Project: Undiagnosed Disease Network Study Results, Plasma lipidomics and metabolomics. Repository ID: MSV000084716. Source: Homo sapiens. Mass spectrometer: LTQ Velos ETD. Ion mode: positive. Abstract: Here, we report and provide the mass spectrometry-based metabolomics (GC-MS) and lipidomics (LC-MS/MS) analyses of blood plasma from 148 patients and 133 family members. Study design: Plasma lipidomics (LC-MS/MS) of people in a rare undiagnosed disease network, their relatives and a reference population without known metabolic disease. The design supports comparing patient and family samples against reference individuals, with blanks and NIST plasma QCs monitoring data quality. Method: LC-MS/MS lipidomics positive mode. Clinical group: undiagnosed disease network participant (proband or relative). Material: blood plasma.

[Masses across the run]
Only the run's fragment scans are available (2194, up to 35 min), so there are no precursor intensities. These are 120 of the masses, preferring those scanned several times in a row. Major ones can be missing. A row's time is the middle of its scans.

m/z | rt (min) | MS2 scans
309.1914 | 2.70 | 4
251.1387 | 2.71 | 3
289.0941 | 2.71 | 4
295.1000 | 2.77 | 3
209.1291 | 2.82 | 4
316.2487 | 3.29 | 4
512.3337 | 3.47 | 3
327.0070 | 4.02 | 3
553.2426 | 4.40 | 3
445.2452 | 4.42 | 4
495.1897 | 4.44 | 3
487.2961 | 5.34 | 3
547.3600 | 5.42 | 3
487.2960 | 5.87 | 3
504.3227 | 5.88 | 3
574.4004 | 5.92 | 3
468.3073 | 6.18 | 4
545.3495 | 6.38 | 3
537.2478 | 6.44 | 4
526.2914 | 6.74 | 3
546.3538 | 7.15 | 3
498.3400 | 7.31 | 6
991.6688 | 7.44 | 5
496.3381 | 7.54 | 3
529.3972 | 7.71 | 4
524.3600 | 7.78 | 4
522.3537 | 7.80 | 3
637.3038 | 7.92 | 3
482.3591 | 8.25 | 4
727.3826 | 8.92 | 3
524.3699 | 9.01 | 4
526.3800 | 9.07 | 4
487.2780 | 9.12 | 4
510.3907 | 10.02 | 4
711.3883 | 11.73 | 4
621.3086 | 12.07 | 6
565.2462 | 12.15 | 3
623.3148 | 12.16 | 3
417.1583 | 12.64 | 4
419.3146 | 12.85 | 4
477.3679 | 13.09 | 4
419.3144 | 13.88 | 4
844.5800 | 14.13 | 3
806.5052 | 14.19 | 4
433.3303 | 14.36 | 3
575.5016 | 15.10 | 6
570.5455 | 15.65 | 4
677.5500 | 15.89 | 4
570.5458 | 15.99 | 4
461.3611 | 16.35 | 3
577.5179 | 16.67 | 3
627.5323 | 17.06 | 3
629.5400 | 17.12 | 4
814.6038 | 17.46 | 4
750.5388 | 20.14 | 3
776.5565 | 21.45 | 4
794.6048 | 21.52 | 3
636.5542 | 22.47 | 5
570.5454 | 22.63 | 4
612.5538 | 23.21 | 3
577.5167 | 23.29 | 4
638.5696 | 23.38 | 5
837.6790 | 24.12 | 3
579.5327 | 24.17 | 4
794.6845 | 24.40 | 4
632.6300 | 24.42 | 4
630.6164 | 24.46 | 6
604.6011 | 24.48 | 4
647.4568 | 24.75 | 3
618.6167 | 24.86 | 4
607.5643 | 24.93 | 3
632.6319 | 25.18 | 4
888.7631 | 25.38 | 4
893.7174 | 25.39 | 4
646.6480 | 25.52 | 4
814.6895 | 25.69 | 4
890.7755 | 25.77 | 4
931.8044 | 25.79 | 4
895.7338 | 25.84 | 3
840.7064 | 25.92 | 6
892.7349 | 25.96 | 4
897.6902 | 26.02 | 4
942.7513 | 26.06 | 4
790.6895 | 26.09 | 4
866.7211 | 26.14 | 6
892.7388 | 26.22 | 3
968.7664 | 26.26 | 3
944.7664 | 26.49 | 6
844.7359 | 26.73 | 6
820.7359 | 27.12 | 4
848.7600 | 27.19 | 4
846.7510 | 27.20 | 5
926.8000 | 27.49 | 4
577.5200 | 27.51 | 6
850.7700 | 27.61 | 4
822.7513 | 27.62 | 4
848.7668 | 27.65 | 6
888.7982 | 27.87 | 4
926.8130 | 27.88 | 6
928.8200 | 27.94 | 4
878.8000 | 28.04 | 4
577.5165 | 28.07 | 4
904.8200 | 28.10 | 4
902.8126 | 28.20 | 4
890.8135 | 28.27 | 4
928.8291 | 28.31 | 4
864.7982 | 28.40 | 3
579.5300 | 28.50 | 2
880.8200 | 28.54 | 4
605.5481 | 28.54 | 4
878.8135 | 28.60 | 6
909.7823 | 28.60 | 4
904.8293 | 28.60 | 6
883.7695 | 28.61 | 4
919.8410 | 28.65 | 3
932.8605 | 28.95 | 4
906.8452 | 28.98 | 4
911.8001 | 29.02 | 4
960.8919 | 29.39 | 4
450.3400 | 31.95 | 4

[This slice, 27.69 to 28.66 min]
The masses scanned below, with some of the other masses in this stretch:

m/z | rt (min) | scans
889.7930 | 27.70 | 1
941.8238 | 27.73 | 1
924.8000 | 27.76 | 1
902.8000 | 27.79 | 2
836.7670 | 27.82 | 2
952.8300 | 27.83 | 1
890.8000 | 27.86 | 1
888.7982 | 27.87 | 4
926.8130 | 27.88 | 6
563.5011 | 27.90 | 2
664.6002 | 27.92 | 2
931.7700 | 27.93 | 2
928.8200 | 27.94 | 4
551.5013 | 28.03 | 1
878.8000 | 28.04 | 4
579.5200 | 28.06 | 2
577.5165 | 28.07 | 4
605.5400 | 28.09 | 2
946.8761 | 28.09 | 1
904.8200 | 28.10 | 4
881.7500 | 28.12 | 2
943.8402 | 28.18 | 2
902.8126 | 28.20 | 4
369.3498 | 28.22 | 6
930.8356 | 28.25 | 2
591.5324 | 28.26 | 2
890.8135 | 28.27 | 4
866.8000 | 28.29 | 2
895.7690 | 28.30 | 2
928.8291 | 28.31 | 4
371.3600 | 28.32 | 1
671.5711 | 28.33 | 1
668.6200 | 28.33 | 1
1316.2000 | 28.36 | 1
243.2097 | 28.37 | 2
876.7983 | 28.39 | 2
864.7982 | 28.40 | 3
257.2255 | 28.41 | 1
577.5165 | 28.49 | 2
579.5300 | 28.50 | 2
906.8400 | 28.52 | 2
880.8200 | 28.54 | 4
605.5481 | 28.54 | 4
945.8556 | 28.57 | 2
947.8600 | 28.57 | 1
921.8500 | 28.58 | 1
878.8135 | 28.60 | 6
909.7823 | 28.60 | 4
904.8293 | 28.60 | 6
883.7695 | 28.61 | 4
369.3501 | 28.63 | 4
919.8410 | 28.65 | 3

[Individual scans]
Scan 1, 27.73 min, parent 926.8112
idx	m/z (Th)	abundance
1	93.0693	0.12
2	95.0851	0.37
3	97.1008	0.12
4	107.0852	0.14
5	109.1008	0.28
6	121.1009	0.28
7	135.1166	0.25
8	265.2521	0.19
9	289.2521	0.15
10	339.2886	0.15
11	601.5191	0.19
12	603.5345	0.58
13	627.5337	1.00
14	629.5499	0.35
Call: triacylglycerol; TG 56:5; C59H104O6; [M+NH4]+.
Peaks:
  93.0693: C7H9+
  95.0851: C7H11+
  97.1008: C7H13+
  107.0852: C8H11+
  109.1008: C8H13+
  121.1009: C9H13+
  135.1166: C10H15+
  265.2521: C18H33O+
  289.2521: C20H33O+
  339.2886: C21H39O3+
  601.5191: C39H69O4+
  603.5345: C39H71O4+
  627.5337: C41H71O4+
  629.5499: C41H73O4+

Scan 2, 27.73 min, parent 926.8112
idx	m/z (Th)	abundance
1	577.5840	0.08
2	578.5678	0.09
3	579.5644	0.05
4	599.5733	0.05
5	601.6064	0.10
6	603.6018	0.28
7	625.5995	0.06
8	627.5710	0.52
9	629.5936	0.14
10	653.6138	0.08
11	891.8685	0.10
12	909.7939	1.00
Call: Tentative composition C59H108NO6+.

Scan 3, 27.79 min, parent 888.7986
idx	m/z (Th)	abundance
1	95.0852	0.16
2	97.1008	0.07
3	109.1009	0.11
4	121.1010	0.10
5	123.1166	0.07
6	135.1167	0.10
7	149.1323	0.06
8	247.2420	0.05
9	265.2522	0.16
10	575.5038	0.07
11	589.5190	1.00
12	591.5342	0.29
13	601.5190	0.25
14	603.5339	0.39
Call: Lipid: TG 53:3 (C56H102O6, [M+NH4]+).
Peaks:
  95.0852: C7H11+
  97.1008: C7H13+
  109.1009: C8H13+
  121.1010: C9H13+
  123.1166: C9H15+
  135.1167: C10H15+
  149.1323: C11H17+
  247.2420: C18H31+
  265.2522: C18H33O+
  575.5038: C37H67O4+
  589.5190: C38H69O4+
  591.5342: C38H71O4+
  601.5190: C39H69O4+
  603.5339: C39H71O4+

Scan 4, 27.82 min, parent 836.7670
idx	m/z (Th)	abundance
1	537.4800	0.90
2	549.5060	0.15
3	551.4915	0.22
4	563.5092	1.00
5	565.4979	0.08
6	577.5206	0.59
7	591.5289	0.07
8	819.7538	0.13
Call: Tentative composition C52H102NO6+. This scan alone may not settle the call.

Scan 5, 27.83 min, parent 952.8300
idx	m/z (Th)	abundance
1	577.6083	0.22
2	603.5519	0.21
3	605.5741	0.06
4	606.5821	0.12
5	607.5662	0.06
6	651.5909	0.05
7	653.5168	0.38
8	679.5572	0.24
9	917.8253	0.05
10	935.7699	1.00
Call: Ion formula C61H110NO6+; adduct and structure open.

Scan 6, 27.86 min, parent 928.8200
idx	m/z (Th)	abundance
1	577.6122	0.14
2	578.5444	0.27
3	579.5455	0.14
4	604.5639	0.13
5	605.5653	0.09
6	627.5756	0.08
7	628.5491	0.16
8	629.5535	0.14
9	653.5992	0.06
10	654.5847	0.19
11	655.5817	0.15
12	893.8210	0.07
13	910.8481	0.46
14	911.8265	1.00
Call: Ion formula C59H108NO6+; adduct and structure open. What was isolated is the M+2 isotope of that ion.

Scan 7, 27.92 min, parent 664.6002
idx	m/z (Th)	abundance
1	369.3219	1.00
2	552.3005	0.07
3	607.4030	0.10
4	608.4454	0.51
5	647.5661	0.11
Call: Tentative composition C45H78NO2+. Much of the strong signal is not assigned to this ion.

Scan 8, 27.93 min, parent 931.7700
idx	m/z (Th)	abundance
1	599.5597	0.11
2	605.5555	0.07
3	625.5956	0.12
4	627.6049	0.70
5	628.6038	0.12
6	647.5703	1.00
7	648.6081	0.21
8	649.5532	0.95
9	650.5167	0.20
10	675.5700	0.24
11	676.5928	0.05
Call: This mass peaks at the same time as that of scan 1, and together they fit one molecule, C59H104O6, as [M+NH4]+ there and [M+Na]+ here. So this ion is probably C59H104NaO6+.
Peaks:
  599.5597: C37H75O5+
  647.5703: C43H76NaO2+

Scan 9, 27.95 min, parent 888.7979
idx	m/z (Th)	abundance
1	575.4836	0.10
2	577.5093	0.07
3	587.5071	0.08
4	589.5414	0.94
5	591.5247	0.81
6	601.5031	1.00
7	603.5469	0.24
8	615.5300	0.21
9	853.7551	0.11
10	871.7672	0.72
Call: Ion formula C56H106NO6+; adduct and structure open. This scan alone may not settle the call.

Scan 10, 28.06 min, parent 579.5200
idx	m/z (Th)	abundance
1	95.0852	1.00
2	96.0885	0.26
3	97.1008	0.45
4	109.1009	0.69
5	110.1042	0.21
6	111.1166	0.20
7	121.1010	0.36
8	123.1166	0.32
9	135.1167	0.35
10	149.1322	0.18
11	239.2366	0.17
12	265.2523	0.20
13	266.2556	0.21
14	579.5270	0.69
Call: Small ions: 149.1322 C11H17+, 135.1167 C10H15+, 123.1166 C9H15+, 121.1010 C9H13+, 111.1166 C8H15+, 109.1009 C8H13+, 97.1008 C7H13+, 95.0852 C7H11+.

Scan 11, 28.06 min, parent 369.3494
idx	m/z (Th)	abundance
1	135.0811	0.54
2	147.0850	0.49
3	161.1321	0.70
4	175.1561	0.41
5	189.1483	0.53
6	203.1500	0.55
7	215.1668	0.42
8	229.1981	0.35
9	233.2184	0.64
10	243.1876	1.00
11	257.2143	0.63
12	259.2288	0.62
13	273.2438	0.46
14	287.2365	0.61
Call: Ion formula C27H45+; adduct and structure open. This scan alone may not settle the call. Much of the strong signal is not assigned to this ion.

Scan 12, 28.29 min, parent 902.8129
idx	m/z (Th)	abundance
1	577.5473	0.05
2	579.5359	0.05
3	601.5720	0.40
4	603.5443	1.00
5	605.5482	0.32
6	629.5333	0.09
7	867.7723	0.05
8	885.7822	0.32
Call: Ion formula C57H108NO6+; adduct and structure open.

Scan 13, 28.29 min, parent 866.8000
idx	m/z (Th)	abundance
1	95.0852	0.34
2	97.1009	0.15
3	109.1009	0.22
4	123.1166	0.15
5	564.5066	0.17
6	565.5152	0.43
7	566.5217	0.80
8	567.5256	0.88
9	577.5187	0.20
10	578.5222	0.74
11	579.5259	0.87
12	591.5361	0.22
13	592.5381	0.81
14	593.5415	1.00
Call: Small ions: 123.1166 C9H15+, 109.1009 C8H13+, 97.1009 C7H13+, 95.0852 C7H11+.

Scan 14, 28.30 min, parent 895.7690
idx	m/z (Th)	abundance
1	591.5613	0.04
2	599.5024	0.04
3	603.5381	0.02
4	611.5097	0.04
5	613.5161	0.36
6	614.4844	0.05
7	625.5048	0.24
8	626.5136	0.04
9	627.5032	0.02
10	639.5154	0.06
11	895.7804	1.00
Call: C56H104NaO6+; most likely C56H104O6 as [M+Na]+. No structure assigned. This scan alone may not settle the call.
Peaks:
  614.4844: C37H67NaO5+•
  895.7804: C56H104NaO6+ (precursor)

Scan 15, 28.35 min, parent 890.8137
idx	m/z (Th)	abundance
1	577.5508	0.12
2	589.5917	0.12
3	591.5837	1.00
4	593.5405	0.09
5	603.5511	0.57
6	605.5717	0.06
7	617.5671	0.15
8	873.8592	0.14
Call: Elutes with scan 14, and together they fit one molecule, C56H104O6, as [M+Na]+ there and [M+NH4]+ here. The ion is then C56H108NO6+.

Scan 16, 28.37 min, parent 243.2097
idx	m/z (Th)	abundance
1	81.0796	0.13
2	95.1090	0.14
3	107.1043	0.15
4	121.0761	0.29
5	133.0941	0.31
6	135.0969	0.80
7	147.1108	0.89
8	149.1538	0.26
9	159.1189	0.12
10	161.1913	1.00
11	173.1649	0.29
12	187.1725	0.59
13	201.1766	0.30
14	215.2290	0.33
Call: Ion formula C18H27+; adduct and structure open. This scan alone may not settle the call. Much of the strong signal is not assigned to this ion.

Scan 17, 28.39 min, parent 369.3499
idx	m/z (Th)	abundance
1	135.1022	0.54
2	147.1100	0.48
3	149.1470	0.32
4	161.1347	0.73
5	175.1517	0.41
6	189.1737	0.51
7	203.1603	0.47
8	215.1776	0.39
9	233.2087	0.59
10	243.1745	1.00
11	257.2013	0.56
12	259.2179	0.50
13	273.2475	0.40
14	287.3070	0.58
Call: Tentative composition C27H45+. This scan alone may not settle the call. Much of the strong signal is not assigned to this ion.

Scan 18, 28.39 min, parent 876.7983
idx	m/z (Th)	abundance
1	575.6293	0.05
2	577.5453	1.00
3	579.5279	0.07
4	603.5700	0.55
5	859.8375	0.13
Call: Ion formula C55H106NO6+; adduct and structure open. This scan alone may not settle the call.

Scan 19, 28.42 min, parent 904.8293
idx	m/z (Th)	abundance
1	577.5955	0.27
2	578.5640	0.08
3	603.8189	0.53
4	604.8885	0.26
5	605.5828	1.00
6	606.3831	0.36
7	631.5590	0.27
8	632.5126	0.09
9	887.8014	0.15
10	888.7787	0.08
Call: Tentative composition C57H110NO6+.

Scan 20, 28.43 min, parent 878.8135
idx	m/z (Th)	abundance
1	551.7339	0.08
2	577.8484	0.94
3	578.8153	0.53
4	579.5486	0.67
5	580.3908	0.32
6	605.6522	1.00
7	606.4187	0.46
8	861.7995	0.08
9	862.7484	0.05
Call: Tentative composition C55H108NO6+.

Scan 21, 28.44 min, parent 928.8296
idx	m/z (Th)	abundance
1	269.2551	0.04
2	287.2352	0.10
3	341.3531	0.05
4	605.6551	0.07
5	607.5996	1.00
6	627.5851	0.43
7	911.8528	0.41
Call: C59H110NO6+; most likely C59H106O6 as [M+NH4]+. No structure assigned. Class: Glycerolipids. This scan alone may not settle the call.
Peaks:
  287.2352: C20H31O+
  607.5996: C40H79O3+

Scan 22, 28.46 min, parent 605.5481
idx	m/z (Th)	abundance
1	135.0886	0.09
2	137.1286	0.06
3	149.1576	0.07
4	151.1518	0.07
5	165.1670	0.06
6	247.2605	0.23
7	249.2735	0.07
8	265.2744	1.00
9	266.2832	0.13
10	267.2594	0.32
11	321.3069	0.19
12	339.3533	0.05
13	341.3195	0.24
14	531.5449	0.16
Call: Ion formula C39H73O4+; adduct and structure open. This scan alone may not settle the call.

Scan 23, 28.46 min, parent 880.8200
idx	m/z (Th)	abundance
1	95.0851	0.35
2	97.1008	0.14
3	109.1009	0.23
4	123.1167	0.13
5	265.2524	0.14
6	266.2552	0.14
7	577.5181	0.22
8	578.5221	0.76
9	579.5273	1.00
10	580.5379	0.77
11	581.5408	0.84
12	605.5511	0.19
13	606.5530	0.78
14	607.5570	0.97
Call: Ion formula C55H108NO6+; adduct and structure open. What was isolated is the M+2 isotope of that ion.

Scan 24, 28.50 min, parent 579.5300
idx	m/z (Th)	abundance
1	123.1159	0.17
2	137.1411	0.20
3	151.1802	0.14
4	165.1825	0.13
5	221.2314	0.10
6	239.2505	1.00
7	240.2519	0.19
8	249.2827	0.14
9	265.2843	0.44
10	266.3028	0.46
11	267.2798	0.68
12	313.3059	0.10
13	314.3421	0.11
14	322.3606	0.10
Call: Ion formula C37H71O4+; adduct and structure open. This scan alone may not settle the call.

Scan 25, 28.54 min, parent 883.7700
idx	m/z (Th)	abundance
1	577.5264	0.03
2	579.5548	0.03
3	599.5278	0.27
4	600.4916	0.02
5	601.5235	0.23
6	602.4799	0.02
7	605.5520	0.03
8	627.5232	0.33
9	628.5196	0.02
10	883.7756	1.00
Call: Ion formula C55H104NaO6+; adduct and structure open. This scan alone may not settle the call.

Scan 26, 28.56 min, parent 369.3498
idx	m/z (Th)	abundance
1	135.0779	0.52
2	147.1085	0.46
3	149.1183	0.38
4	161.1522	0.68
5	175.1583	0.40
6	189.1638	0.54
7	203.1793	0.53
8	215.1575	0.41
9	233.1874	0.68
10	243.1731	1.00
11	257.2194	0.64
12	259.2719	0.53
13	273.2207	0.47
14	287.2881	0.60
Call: Tentative composition C27H45+. This scan alone may not settle the call. Much of the strong signal is not assigned to this ion.

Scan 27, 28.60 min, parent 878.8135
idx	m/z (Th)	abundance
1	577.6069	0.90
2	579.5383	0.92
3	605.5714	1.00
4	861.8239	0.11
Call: Ion formula C55H108NO6+; adduct and structure open.

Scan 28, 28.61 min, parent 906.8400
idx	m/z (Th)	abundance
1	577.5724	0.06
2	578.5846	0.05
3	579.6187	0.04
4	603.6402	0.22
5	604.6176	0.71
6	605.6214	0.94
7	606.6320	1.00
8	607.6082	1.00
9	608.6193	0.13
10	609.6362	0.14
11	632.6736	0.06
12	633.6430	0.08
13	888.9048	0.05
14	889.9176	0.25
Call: Tentative composition C57H110NO6+. What was isolated is the M+2 isotope of that ion.

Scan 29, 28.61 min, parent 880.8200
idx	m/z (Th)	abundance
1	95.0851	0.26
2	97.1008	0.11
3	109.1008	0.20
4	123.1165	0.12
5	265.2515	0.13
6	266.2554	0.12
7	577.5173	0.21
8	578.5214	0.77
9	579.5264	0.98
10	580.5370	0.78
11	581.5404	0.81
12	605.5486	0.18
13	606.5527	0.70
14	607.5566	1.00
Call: Ion formula C55H108NO6+; adduct and structure open. What was isolated is the M+2 isotope of that ion.

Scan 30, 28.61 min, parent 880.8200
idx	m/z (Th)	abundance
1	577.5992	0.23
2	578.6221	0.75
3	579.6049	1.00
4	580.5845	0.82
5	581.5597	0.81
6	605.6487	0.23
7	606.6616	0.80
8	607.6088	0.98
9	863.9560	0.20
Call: Ion formula C55H108NO6+; adduct and structure open. What was isolated is the M+2 isotope of that ion.

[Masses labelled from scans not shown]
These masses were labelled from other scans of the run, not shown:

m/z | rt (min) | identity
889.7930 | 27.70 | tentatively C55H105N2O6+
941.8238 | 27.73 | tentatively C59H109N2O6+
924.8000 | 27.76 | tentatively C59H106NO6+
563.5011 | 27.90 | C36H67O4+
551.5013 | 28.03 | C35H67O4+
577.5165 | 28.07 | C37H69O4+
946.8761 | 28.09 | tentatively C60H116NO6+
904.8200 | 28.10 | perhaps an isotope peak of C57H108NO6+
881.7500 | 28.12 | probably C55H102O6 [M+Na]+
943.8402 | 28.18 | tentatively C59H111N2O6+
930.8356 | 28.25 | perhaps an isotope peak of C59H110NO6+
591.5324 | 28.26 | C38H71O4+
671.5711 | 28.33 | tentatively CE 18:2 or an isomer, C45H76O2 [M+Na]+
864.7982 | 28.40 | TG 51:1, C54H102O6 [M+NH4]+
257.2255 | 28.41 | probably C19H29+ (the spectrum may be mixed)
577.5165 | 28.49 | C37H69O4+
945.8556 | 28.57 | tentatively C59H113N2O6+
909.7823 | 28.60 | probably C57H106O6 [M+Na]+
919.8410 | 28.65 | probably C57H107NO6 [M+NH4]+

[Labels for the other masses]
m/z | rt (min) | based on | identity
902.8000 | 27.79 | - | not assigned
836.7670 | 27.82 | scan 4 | tentatively C52H102NO6+
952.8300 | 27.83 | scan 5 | probably C61H110NO6+
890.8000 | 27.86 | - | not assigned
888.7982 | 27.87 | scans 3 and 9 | TG 53:3, C56H102O6 [M+NH4]+
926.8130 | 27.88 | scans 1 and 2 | TG 56:5, C59H104O6 [M+NH4]+
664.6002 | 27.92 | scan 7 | tentatively C45H78NO2+ (the spectrum may be mixed)
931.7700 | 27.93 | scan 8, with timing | probably [M+Na]+ of the molecule that gives 926.8130 (TG 56:5)
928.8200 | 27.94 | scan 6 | perhaps an isotope peak of C59H108NO6+
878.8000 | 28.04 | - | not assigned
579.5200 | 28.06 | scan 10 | not assigned
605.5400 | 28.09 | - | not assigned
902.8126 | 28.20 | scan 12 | probably C57H108NO6+
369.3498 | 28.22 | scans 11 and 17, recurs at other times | probably C27H45+ (the spectrum may be mixed) (perhaps background, or a peak's tail)
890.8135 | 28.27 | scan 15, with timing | probably [M+NH4]+ of the molecule that gives 895.7690 (C56H104O6)
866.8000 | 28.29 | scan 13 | not assigned
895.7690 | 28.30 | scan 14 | probably C56H104O6 [M+Na]+
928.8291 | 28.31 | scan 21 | probably C59H106O6 [M+NH4]+
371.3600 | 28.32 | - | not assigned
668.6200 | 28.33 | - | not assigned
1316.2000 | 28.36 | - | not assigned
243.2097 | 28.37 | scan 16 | probably C18H27+ (the spectrum may be mixed)
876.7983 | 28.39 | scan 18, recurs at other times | probably C55H106NO6+ (perhaps background, or a peak's tail)
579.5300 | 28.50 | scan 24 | probably C37H71O4+
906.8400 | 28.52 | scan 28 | perhaps an isotope peak of C57H110NO6+
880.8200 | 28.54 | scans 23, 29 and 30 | perhaps an isotope peak of C55H108NO6+
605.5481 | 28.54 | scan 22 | probably C39H73O4+
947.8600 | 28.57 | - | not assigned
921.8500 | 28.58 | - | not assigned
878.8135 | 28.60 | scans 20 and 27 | tentatively C55H108NO6+
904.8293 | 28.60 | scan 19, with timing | probably [M+NH4]+ of the molecule that gives 909.7823 (C57H106O6)
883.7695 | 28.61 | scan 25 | probably C55H104NaO6+
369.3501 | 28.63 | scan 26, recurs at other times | tentatively C27H45+ (the spectrum may be mixed) (perhaps background, or a peak's tail)

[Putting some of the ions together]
- At 27.88 min, 2 masses probably come from one molecule, TG 56:5 (C59H104O6): 926.8130 [M+NH4]+ and 931.7700 [M+Na]+.
- At 28.30 min, 2 masses probably come from one molecule, C56H104O6: 895.7690 [M+Na]+ and 890.8135 [M+NH4]+.
- At 28.60 min, 2 masses probably come from one molecule, C57H106O6: 909.7823 [M+Na]+ and 904.8293 [M+NH4]+.